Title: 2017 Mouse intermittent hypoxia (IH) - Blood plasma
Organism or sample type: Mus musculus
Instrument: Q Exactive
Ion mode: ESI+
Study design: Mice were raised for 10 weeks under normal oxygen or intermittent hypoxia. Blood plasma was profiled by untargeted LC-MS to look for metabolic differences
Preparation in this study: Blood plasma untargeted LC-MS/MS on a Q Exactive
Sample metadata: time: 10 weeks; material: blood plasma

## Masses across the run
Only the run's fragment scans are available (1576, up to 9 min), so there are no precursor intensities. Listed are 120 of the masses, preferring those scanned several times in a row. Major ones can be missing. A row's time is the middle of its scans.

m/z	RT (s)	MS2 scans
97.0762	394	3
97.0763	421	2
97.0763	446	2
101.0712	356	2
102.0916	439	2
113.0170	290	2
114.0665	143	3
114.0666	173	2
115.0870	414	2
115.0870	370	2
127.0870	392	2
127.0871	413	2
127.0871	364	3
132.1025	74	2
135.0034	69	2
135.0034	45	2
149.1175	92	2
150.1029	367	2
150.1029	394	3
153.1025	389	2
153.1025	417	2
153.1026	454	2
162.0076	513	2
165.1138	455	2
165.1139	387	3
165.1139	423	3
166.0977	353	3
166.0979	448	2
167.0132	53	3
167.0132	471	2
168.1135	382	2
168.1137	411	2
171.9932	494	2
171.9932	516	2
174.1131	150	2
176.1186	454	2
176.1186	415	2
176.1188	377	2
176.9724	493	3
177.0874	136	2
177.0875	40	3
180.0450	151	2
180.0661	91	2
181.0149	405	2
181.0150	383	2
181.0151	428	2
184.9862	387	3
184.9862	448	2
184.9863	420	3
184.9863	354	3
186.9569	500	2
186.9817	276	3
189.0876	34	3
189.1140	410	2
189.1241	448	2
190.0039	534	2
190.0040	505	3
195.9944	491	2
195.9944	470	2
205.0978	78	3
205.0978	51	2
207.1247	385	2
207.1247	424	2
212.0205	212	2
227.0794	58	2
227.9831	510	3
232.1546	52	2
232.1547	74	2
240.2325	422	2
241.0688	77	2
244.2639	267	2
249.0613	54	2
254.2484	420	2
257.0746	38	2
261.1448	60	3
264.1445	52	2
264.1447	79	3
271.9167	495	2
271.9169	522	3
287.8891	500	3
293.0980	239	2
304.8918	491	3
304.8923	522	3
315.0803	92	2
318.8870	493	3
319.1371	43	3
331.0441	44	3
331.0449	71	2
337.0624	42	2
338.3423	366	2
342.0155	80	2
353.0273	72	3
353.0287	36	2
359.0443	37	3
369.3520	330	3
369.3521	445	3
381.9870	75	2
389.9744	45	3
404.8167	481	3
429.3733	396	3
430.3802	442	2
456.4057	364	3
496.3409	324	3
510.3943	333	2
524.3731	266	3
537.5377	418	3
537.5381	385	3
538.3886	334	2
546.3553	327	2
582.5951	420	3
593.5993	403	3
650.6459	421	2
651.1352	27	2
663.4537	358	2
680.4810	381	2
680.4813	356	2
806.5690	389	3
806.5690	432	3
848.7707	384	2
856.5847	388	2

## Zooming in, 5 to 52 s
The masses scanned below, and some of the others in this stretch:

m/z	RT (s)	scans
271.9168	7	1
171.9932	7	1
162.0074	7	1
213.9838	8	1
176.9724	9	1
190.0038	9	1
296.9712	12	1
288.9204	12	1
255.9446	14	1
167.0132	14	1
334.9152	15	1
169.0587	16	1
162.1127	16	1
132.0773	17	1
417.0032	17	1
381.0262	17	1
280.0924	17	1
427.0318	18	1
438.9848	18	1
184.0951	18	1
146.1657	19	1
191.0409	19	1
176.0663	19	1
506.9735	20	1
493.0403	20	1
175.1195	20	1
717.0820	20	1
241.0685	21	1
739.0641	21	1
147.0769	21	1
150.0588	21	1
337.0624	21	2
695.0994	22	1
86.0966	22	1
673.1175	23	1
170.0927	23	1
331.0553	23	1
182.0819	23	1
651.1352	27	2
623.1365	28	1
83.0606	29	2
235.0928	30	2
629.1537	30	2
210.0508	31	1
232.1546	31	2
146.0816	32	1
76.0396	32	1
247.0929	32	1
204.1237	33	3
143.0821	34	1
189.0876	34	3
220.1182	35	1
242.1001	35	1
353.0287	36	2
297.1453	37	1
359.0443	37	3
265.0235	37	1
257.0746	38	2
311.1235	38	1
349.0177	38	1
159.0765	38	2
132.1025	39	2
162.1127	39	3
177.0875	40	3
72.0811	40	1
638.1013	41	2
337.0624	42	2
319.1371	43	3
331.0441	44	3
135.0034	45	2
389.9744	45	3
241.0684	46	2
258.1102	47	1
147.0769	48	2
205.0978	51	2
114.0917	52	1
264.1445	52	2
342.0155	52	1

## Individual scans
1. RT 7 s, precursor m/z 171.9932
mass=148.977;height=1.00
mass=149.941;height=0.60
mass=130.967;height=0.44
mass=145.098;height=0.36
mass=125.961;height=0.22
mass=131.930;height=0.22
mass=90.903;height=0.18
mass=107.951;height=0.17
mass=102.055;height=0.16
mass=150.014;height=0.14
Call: Likely inorganic or metal-containing ion.

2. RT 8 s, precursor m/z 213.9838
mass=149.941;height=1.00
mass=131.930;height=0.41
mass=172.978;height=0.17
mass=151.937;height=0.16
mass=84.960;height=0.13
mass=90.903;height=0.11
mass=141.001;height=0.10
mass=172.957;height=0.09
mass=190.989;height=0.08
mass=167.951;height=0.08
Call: Likely inorganic or metal-containing ion.

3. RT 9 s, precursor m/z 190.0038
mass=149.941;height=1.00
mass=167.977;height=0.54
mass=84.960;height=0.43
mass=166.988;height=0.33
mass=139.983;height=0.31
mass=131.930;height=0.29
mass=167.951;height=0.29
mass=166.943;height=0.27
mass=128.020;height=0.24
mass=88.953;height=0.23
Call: Likely inorganic or metal-containing ion.

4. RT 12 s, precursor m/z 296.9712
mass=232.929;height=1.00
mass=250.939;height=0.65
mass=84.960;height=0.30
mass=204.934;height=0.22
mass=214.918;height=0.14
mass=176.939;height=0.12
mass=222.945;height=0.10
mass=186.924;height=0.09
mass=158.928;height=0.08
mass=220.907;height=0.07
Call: Likely inorganic or metal-containing ion.

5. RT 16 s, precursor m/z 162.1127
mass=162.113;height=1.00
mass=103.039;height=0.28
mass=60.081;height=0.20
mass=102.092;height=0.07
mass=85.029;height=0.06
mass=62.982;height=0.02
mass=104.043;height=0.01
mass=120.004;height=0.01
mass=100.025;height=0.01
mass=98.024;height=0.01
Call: Composition C7H16NO3+; not identified further.
Peaks: 60.081 C3H10N+ | 85.029 C4H5O2+ | 102.092 C5H12NO+ (loss of C2H4O2) | 103.039 C4H7O3+ (loss of C3H9N) | 162.113 C7H16NO3+ precursor

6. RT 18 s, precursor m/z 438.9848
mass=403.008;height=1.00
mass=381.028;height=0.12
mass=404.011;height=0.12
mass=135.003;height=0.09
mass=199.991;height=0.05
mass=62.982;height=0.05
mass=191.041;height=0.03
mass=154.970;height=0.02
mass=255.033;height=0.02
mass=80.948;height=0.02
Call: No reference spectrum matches. Candidate ion formulas, none certain: C16H13ClNaO9S+, score 0.15. Neutral losses: HCl to 403.008.

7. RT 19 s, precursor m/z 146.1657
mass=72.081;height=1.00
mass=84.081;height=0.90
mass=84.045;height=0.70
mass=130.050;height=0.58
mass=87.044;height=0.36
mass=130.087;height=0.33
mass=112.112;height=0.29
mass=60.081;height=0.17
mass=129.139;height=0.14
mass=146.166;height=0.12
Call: Best structure, with high confidence: spermidine, NCCCCNCCCN (C7H19N3, [M+H]+). Much of the strong signal is not assigned to this ion.

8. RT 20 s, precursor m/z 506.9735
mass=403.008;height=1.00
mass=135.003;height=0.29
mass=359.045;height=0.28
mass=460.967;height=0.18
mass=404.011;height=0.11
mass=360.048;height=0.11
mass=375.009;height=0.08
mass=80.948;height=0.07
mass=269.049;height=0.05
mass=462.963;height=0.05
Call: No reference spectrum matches. Candidate ion formulas, none certain: C18H18BrCl2N2O6+, score 0.15. Neutral losses: CH2O2 to 460.967.

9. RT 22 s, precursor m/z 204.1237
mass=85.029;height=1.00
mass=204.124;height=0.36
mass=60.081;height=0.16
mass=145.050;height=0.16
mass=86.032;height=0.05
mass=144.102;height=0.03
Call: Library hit: Acetylcarnitine; C9H18NO4; [M]+; CC(=O)OC(CC(=O)O)C[N+](C)(C)C. (Lipids and lipid-like molecules / Fatty Acyls).
Peaks: 60.081 C3H10N+ protonated trimethylamine | 85.029 C4H5O2+ acylcarnitine marker | 144.102 C7H14NO2+ (loss of C2H4O2) | 145.050 C6H9O4+ (loss of C3H9N) | 204.124 C9H18NO4+ precursor

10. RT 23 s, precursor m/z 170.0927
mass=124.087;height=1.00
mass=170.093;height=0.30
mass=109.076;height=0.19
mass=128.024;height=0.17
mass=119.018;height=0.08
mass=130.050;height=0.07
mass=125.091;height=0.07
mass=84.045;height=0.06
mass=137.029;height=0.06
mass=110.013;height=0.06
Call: [M+H]+ of C7H11N3O2; best candidate, uncertain: 1-Methyl-L-histidine, Cn1cnc(CC(N)C(=O)O)c1. Likely class: Carboxylic acids and derivatives.
Peaks: 84.045 C4H6NO+ (loss of C3H6N2O) | 109.076 C6H9N2+ (loss of CH3NO2) | 124.087 C6H10N3+ (loss of CH2O2) | 170.093 C7H12N3O2+ precursor
Structure candidates for C7H11N3O2 [M+H]+, most likely first: 1-Methyl-L-histidine, Cn1cnc(CC(N)C(=O)O)c1 (0.61) | 2-amino-3-(2-methyl-1H-imidazol-5-yl)propanoic acid, Cc1ncc(CC(N)C(=O)O)[nH]1 (0.05) | something else (0.34)

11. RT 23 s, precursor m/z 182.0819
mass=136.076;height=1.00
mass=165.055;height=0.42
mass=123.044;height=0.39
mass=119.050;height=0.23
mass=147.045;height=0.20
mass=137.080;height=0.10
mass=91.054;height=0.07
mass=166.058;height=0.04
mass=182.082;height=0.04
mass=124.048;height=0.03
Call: Neutral formula C9H11NO3 ([M+H]+); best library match Tyrosine, SMILES NC(Cc1ccc(O)cc1)C(=O)O. (Organic acids and derivatives / Carboxylic acids and derivatives).
Peaks: 91.054 C7H7+ (loss of C2H5NO3) | 119.050 C8H7O+ (loss of CH5NO2) | 123.044 C7H7O2+ (loss of C2H5NO) | 136.076 C8H10NO+ (loss of CH2O2) | 147.045 C9H7O2+ (loss of H2O + NH3) | 165.055 C9H9O3+ (loss of NH3) | 182.082 C9H12NO3+ precursor

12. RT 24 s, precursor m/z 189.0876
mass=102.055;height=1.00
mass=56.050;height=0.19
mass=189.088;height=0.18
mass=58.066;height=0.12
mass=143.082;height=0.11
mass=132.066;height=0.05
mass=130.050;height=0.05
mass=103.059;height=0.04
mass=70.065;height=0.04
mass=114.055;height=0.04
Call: Composition C7H13N2O4+; not identified further. Likely class: Carboxylic acids and derivatives. May be an in-source fragment.
Peaks: 56.050 C3H6N+ | 58.066 C3H8N+ | 70.065 C4H8N+ | 102.055 C4H8NO2+ (loss of C3H5NO2) | 114.055 C5H8NO2+ (loss of C2H5NO2) | 130.050 C5H8NO3+ (loss of C2H5NO) | 132.066 C5H10NO3+ (loss of C2H3NO) | 143.082 C6H11N2O2+ (loss of CH2O2) | 189.088 C7H13N2O4+ precursor

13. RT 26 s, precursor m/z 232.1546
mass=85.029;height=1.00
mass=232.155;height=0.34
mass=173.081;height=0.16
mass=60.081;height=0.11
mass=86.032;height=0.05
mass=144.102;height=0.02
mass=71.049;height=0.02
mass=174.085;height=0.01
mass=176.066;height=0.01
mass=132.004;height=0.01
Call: [M+H]+ of CAR 4:0, C11H21NO4; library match, given at the level the spectrum supports. Compound class: acylcarnitine.
Peaks: 60.081 C3H10N+ | 71.049 C4H7O+ | 85.029 C4H5O2+ | 144.102 C7H14NO2+ (loss of C4H8O2) | 173.081 C8H13O4+ (loss of C3H9N) | 232.155 C11H22NO4+ precursor

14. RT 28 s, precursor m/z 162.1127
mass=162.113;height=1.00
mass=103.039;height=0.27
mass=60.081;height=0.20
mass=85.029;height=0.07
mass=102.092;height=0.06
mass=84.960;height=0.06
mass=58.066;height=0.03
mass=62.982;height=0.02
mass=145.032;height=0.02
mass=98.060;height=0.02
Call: Composition C7H16NO3+; not identified further. Likely class: Organonitrogen compounds.
Peaks: 58.066 C3H8N+ | 60.081 C3H10N+ | 85.029 C4H5O2+ | 98.060 C5H8NO+ | 102.092 C5H12NO+ (loss of C2H4O2) | 103.039 C4H7O3+ (loss of C3H9N) | 162.113 C7H16NO3+ precursor

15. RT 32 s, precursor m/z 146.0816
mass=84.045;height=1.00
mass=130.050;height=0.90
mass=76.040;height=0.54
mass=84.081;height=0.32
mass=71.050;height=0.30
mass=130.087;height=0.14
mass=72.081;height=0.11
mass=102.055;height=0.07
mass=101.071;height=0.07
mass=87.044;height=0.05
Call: Likely formula C6H11NO3 ([M+H]+, ion C6H12NO3+). Likely class: Carboxylic acids and derivatives.
Peaks: 71.050 C4H7O+ (loss of C2H5NO2) | 72.081 C4H10N+ (loss of C2H2O3) | 76.040 C2H6NO2+ (loss of C4H6O) | 84.045 C4H6NO+ (loss of C2H6O2) | 84.081 C5H10N+ (loss of CH2O3) | 87.044 C4H7O2+ (loss of C2H5NO) | 102.055 C4H8NO2+ (loss of C2H4O) | 130.050 C5H8NO3+ (loss of CH4)

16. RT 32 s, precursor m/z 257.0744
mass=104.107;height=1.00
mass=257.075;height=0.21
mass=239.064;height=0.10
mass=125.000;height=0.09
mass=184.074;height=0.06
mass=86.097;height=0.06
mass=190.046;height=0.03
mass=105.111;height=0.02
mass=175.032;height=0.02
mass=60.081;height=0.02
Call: [M+Na]+ of C8H14N2O6; best candidate, uncertain: Ethylenediaminetriacetic acid, O=C(O)CNCCN(CC(=O)O)CC(=O)O. Likely class: Carboxylic acids and derivatives. Another ion of the same compound would help confirm this.
Peaks: 86.097 C5H12N+ | 104.107 C5H14NO+ | 239.064 C8H12N2NaO5+ (loss of H2O) | 257.075 C8H14N2NaO6+ precursor

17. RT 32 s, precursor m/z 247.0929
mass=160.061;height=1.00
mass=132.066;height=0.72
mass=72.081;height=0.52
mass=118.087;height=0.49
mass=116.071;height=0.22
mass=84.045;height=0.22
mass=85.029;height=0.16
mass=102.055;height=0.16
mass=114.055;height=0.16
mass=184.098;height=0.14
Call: Composition C9H15N2O6+; not identified further. Likely class: Carboxylic acids and derivatives.
Peaks: 72.081 C4H10N+ | 84.045 C4H6NO+ | 85.029 C4H5O2+ | 102.055 C4H8NO2+ | 114.055 C5H8NO2+ | 116.071 C5H10NO2+ | 118.087 C5H12NO2+ | 132.066 C5H10NO3+ | 160.061 C6H10NO4+ (loss of C3H5NO2)

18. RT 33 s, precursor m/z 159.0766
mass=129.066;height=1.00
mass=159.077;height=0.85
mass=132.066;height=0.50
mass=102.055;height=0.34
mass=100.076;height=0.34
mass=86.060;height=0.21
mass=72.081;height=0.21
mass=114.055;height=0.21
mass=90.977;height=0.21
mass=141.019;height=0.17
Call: Composition C6H11N2O3+; not identified further. Likely class: Carboxylic acids and derivatives.
Peaks: 72.081 C4H10N+ (loss of C2HNO3) | 86.060 C4H8NO+ (loss of C2H3NO2) | 100.076 C5H10NO+ (loss of CHNO2) | 102.055 C4H8NO2+ (loss of C2H3NO) | 114.055 C5H8NO2+ (loss of CH3NO) | 129.066 C5H9N2O2+ (loss of CH2O) | 132.066 C5H10NO3+ (loss of HCN) | 159.077 C6H11N2O3+ precursor
Structure candidates for C6H10N2O3 [M+H]+, most likely first: 2-[cyanomethyl(2-hydroxyethyl)amino]acetic acid, N#CCN(CCO)CC(=O)O (0.19) | something else (0.81)

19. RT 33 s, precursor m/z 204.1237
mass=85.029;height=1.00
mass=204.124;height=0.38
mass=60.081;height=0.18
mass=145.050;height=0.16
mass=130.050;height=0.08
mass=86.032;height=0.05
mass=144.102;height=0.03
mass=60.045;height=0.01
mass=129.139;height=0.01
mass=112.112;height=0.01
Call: [M]+ of Acetylcarnitine (C9H18NO4); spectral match. CC(=O)OC(CC(=O)O)C[N+](C)(C)C. (Lipids and lipid-like molecules / Fatty Acyls).
Peaks: 60.081 C3H10N+ protonated trimethylamine | 85.029 C4H5O2+ acylcarnitine marker | 144.102 C7H14NO2+ (loss of C2H4O2) | 145.050 C6H9O4+ (loss of C3H9N) | 204.124 C9H18NO4+ precursor

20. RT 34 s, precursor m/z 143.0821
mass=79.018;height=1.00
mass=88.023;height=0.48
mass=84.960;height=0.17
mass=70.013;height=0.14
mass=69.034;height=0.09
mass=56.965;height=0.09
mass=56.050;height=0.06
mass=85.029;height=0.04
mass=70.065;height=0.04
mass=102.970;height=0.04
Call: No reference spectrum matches. Formula: undetermined. By mass alone: 69.034 C4H5O+, 56.050 C3H6N+.

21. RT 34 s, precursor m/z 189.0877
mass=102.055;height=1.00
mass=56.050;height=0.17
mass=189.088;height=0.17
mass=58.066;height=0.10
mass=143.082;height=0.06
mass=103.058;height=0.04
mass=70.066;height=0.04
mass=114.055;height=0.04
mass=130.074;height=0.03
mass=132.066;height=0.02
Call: Composition C7H13N2O4+; not identified further. Likely class: Carboxylic acids and derivatives. May be an in-source fragment.
Peaks: 56.050 C3H6N+ | 58.066 C3H8N+ | 102.055 C4H8NO2+ (loss of C3H5NO2) | 143.082 C6H11N2O2+ (loss of CH2O2) | 189.088 C7H13N2O4+ precursor

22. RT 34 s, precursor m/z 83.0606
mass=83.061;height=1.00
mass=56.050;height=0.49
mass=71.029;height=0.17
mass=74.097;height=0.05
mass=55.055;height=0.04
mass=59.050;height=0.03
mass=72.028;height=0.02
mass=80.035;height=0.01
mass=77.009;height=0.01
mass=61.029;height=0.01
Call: Likely formula C4H6N2 ([M+H]+, ion C4H7N2+).
Peaks: 56.050 C3H6N+ (loss of HCN) | 83.061 C4H7N2+ precursor
Structure candidates for C4H6N2 [M+H]+, most likely first: Fomepizole, Cc1cn[nH]c1 (0.35) | 4-methylimidazole, Cc1cnc[nH]1 (0.06) | something else (0.59)

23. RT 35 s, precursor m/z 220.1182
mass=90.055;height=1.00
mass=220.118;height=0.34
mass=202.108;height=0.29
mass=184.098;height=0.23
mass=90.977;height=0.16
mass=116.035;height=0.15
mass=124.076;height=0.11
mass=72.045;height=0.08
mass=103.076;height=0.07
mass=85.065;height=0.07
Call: [M+H]+ of pantothenic acid (C9H17NO5); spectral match. CC(C)(CO)C(O)C(=O)NCCC(=O)O. (Organic oxygen compounds / Organooxygen compounds).
Peaks: 72.045 C3H6NO+ | 85.065 C5H9O+ | 90.055 C3H8NO2+ | 103.076 C5H11O2+ | 116.035 C4H6NO3+ | 124.076 C7H10NO+ | 184.098 C9H14NO3+ (loss of 2 H2O) | 202.108 C9H16NO4+ (loss of H2O) | 220.118 C9H18NO5+ precursor

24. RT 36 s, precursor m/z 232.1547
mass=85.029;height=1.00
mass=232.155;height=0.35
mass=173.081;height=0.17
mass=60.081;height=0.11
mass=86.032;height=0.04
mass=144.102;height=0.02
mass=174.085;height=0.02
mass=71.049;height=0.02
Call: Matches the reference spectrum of CAR 4:0: C11H21NO4, ion [M+H]+. Branching and the place of the chain on the backbone are not determined. Compound class: acylcarnitine.
Peaks: 60.081 C3H10N+ | 71.049 C4H7O+ | 85.029 C4H5O2+ | 144.102 C7H14NO2+ (loss of C4H8O2) | 173.081 C8H13O4+ (loss of C3H9N) | 232.155 C11H22NO4+ precursor

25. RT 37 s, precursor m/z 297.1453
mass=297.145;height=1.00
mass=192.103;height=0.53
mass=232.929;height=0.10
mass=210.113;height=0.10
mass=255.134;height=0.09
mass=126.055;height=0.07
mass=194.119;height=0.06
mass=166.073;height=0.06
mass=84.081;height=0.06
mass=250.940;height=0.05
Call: Likely formula C14H20N2O5 ([M+H]+, ion C14H21N2O5+). Likely class: Carboxylic acids and derivatives.
Peaks: 84.081 C5H10N+ | 126.055 C6H8NO2+ | 192.103 C11H14NO2+ | 194.119 C11H16NO2+ | 210.113 C11H16NO3+ (loss of C3H5NO2) | 255.134 C12H19N2O4+ (loss of C2H2O) | 297.145 C14H21N2O5+ precursor
Structure candidates for C14H20N2O5 [M+H]+, most likely first: CC(=O)NC(CCCCn1cc(O)c(=O)cc1C)C(=O)O (in silico) (0.10) | CC(=O)NC(CCCCn1ccc(=O)c(O)c1C)C(=O)O (in silico) (0.05) | CC(=O)NC(CCCCNCC(=O)c1ccco1)C(=O)O (in silico) (0.03) | something else (0.82)

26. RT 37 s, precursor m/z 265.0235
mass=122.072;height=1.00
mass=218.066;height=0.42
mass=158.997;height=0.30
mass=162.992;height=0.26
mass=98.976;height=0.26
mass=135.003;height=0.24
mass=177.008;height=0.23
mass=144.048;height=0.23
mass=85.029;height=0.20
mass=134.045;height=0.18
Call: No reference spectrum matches. Formula: undetermined. By mass alone: 85.029 C4H5O2+.

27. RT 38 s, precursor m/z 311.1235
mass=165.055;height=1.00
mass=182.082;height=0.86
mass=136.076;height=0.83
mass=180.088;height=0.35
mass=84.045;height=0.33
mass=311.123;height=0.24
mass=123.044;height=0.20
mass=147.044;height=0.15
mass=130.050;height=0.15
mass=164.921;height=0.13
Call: Level 3: C14H18N2O6 | [M+H]+ | Glutamyltyrosine or isomer | C(=O)(O)C(N)CCC(=O)NC(Cc1ccc(O)cc1)C(=O)O. Belongs to Carboxylic acids and derivatives.
Peaks: 84.045 C4H6NO+ | 123.044 C7H7O2+ | 130.050 C5H8NO3+ | 136.076 C8H10NO+ | 147.044 C9H7O2+ | 165.055 C9H9O3+ | 182.082 C9H12NO3+ | 311.123 C14H19N2O6+ precursor

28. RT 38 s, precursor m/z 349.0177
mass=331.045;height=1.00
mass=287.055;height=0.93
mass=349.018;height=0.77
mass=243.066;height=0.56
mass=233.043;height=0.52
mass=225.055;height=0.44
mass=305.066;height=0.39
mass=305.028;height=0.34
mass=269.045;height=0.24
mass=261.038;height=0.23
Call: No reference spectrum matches. Formula: undetermined. Neutral losses: CO2 to 305.028.

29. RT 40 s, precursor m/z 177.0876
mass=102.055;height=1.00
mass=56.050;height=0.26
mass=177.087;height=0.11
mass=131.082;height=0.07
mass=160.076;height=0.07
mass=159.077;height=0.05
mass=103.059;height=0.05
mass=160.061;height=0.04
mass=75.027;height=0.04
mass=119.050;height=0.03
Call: Likely formula C6H12N2O4 ([M+H]+, ion C6H13N2O4+). Likely class: Carboxylic acids and derivatives.
Peaks: 56.050 C3H6N+ | 102.055 C4H8NO2+ (loss of C2H5NO2) | 131.082 C5H11N2O2+ (loss of CH2O2) | 159.077 C6H11N2O3+ (loss of H2O) | 177.087 C6H13N2O4+ precursor
Structure candidates for C6H12N2O4 [M+H]+, most likely first: Ethylenediaminediacetic acid, O=C(O)CNCCNCC(=O)O (0.42) | 2-[2-aminoethyl(carboxymethyl)amino]acetic acid, NCCN(CC(=O)O)CC(=O)O (0.11) | something else (0.47)

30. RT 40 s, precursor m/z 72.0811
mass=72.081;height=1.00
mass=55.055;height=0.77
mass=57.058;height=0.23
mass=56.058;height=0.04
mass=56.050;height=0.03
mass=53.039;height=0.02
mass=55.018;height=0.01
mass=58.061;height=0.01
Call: Best ion formula, uncertain: C4H10N+.
Peaks: 55.055 C4H7+ (loss of NH3) | 72.081 C4H10N+ precursor

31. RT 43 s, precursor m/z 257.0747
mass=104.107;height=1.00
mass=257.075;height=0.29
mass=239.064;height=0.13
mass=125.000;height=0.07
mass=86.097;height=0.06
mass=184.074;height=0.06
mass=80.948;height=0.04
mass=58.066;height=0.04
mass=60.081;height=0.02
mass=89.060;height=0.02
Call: Composition C8H14N2NaO6+; not identified further. Another ion of the same compound would help confirm this.
Peaks: 86.097 C5H12N+ | 104.107 C5H14NO+ | 239.064 C8H12N2NaO5+ (loss of H2O) | 257.075 C8H14N2NaO6+ precursor

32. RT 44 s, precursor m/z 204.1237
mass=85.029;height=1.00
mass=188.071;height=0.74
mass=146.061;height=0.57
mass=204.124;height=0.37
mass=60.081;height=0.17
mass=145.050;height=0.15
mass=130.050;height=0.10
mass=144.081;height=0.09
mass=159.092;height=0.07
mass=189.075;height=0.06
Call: Composition C9H18NO4+; not identified further.
Peaks: 60.081 C3H10N+ | 85.029 C4H5O2+ | 130.050 C5H8NO3+ (loss of C4H10O) | 145.050 C6H9O4+ (loss of C3H9N) | 204.124 C9H18NO4+ precursor

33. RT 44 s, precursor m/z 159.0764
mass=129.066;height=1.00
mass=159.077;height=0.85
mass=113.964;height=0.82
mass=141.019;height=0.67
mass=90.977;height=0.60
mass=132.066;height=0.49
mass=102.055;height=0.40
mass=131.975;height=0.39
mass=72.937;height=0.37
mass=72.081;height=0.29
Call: Composition C6H11N2O3+; not identified further.
Peaks: 72.081 C4H10N+ (loss of C2HNO3) | 102.055 C4H8NO2+ (loss of C2H3NO) | 129.066 C5H9N2O2+ (loss of CH2O) | 132.066 C5H10NO3+ (loss of HCN) | 159.077 C6H11N2O3+ precursor

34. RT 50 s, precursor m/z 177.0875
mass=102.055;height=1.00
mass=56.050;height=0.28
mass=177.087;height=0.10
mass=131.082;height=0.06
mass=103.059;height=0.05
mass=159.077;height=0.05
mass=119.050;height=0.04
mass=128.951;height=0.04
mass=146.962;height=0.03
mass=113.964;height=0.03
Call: Likely formula C6H12N2O4 ([M+H]+, ion C6H13N2O4+). Likely class: Carboxylic acids and derivatives.
Peaks: 56.050 C3H6N+ | 102.055 C4H8NO2+ (loss of C2H5NO2) | 131.082 C5H11N2O2+ (loss of CH2O2) | 159.077 C6H11N2O3+ (loss of H2O) | 177.087 C6H13N2O4+ precursor
Structure candidates for C6H12N2O4 [M+H]+, most likely first: Ethylenediaminediacetic acid, O=C(O)CNCCNCC(=O)O (0.41) | 2-[2-aminoethyl(carboxymethyl)amino]acetic acid, NCCN(CC(=O)O)CC(=O)O (0.11) | something else (0.48)

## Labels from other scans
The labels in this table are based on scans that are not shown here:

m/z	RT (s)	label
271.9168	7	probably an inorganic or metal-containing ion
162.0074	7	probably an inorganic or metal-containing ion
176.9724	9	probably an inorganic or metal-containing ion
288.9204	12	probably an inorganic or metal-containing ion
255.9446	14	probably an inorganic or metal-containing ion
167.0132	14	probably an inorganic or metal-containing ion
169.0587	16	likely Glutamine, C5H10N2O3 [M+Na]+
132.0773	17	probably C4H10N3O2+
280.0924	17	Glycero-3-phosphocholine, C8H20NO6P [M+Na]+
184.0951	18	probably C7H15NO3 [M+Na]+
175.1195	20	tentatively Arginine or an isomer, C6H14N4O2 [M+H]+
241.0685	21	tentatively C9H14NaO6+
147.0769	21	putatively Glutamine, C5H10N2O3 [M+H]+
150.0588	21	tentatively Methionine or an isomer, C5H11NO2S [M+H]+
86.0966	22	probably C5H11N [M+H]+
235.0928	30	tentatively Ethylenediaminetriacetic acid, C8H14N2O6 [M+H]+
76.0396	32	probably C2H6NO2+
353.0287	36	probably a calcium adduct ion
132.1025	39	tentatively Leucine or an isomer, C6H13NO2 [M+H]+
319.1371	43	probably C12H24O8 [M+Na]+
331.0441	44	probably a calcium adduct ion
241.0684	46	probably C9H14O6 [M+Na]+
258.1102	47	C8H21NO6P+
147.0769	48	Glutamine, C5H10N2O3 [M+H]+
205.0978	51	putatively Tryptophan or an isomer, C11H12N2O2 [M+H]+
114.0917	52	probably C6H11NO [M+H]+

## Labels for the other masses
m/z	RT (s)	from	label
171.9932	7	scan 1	probably an inorganic or metal-containing ion
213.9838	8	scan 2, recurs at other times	probably an inorganic or metal-containing ion (perhaps background, or a peak's tail)
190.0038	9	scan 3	probably an inorganic or metal-containing ion
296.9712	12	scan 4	probably an inorganic or metal-containing ion
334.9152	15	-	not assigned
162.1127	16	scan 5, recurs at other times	C7H16NO3+ (perhaps background, or a peak's tail)
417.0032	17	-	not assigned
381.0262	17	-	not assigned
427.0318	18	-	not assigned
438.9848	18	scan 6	not assigned
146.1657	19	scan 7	likely spermidine, C7H19N3 [M+H]+ (the spectrum may be mixed)
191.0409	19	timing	probably [M+2Na-H]+ of the molecule that gives 147.0769 (putatively Glutamine)
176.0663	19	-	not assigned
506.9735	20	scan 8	not assigned
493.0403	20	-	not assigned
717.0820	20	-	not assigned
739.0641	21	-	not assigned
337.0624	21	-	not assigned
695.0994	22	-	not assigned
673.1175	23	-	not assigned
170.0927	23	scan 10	tentatively 1-Methyl-L-histidine, C7H11N3O2 [M+H]+
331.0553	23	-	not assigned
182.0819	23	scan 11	putatively Tyrosine, C9H11NO3 [M+H]+
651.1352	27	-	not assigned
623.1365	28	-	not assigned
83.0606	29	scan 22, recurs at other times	probably C4H6N2 [M+H]+ (perhaps background, or a peak's tail)
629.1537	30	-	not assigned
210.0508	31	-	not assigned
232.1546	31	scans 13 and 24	putatively CAR 4:0, C11H21NO4 [M+H]+
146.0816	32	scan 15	probably C6H11NO3 [M+H]+
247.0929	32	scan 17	C9H15N2O6+
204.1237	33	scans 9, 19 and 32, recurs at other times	putatively Acetylcarnitine, C9H18NO4 [M]+ (perhaps background, or a peak's tail)
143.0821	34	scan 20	not assigned
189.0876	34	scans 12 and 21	C7H13N2O4+
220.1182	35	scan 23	putatively pantothenic acid, C9H17NO5 [M+H]+
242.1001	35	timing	probably [M+Na]+ of the molecule that gives 220.1182 (putatively pantothenic acid)
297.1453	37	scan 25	probably C14H20N2O5 [M+H]+
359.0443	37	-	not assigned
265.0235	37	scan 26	not assigned
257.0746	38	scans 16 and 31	tentatively Ethylenediaminetriacetic acid, C8H14N2O6 [M+Na]+
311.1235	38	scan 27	tentatively Glutamyltyrosine or an isomer, C14H18N2O6 [M+H]+
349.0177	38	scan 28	not assigned
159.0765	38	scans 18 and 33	C6H11N2O3+
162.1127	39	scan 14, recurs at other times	C7H16NO3+ (perhaps background, or a peak's tail)
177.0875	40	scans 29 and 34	probably C6H12N2O4 [M+H]+
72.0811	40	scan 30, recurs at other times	tentatively C4H10N+ (perhaps background, or a peak's tail)
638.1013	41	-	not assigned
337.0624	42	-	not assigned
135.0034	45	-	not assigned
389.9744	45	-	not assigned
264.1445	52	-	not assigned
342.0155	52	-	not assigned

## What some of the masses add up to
- At 21 s, 2 masses probably come from one molecule, putatively Glutamine (C5H10N2O3): 147.0769 [M+H]+ and 191.0409 [M+2Na-H]+.
- At 35 s, 2 masses probably come from one molecule, putatively pantothenic acid (C9H17NO5): 220.1182 [M+H]+ and 242.1001 [M+Na]+.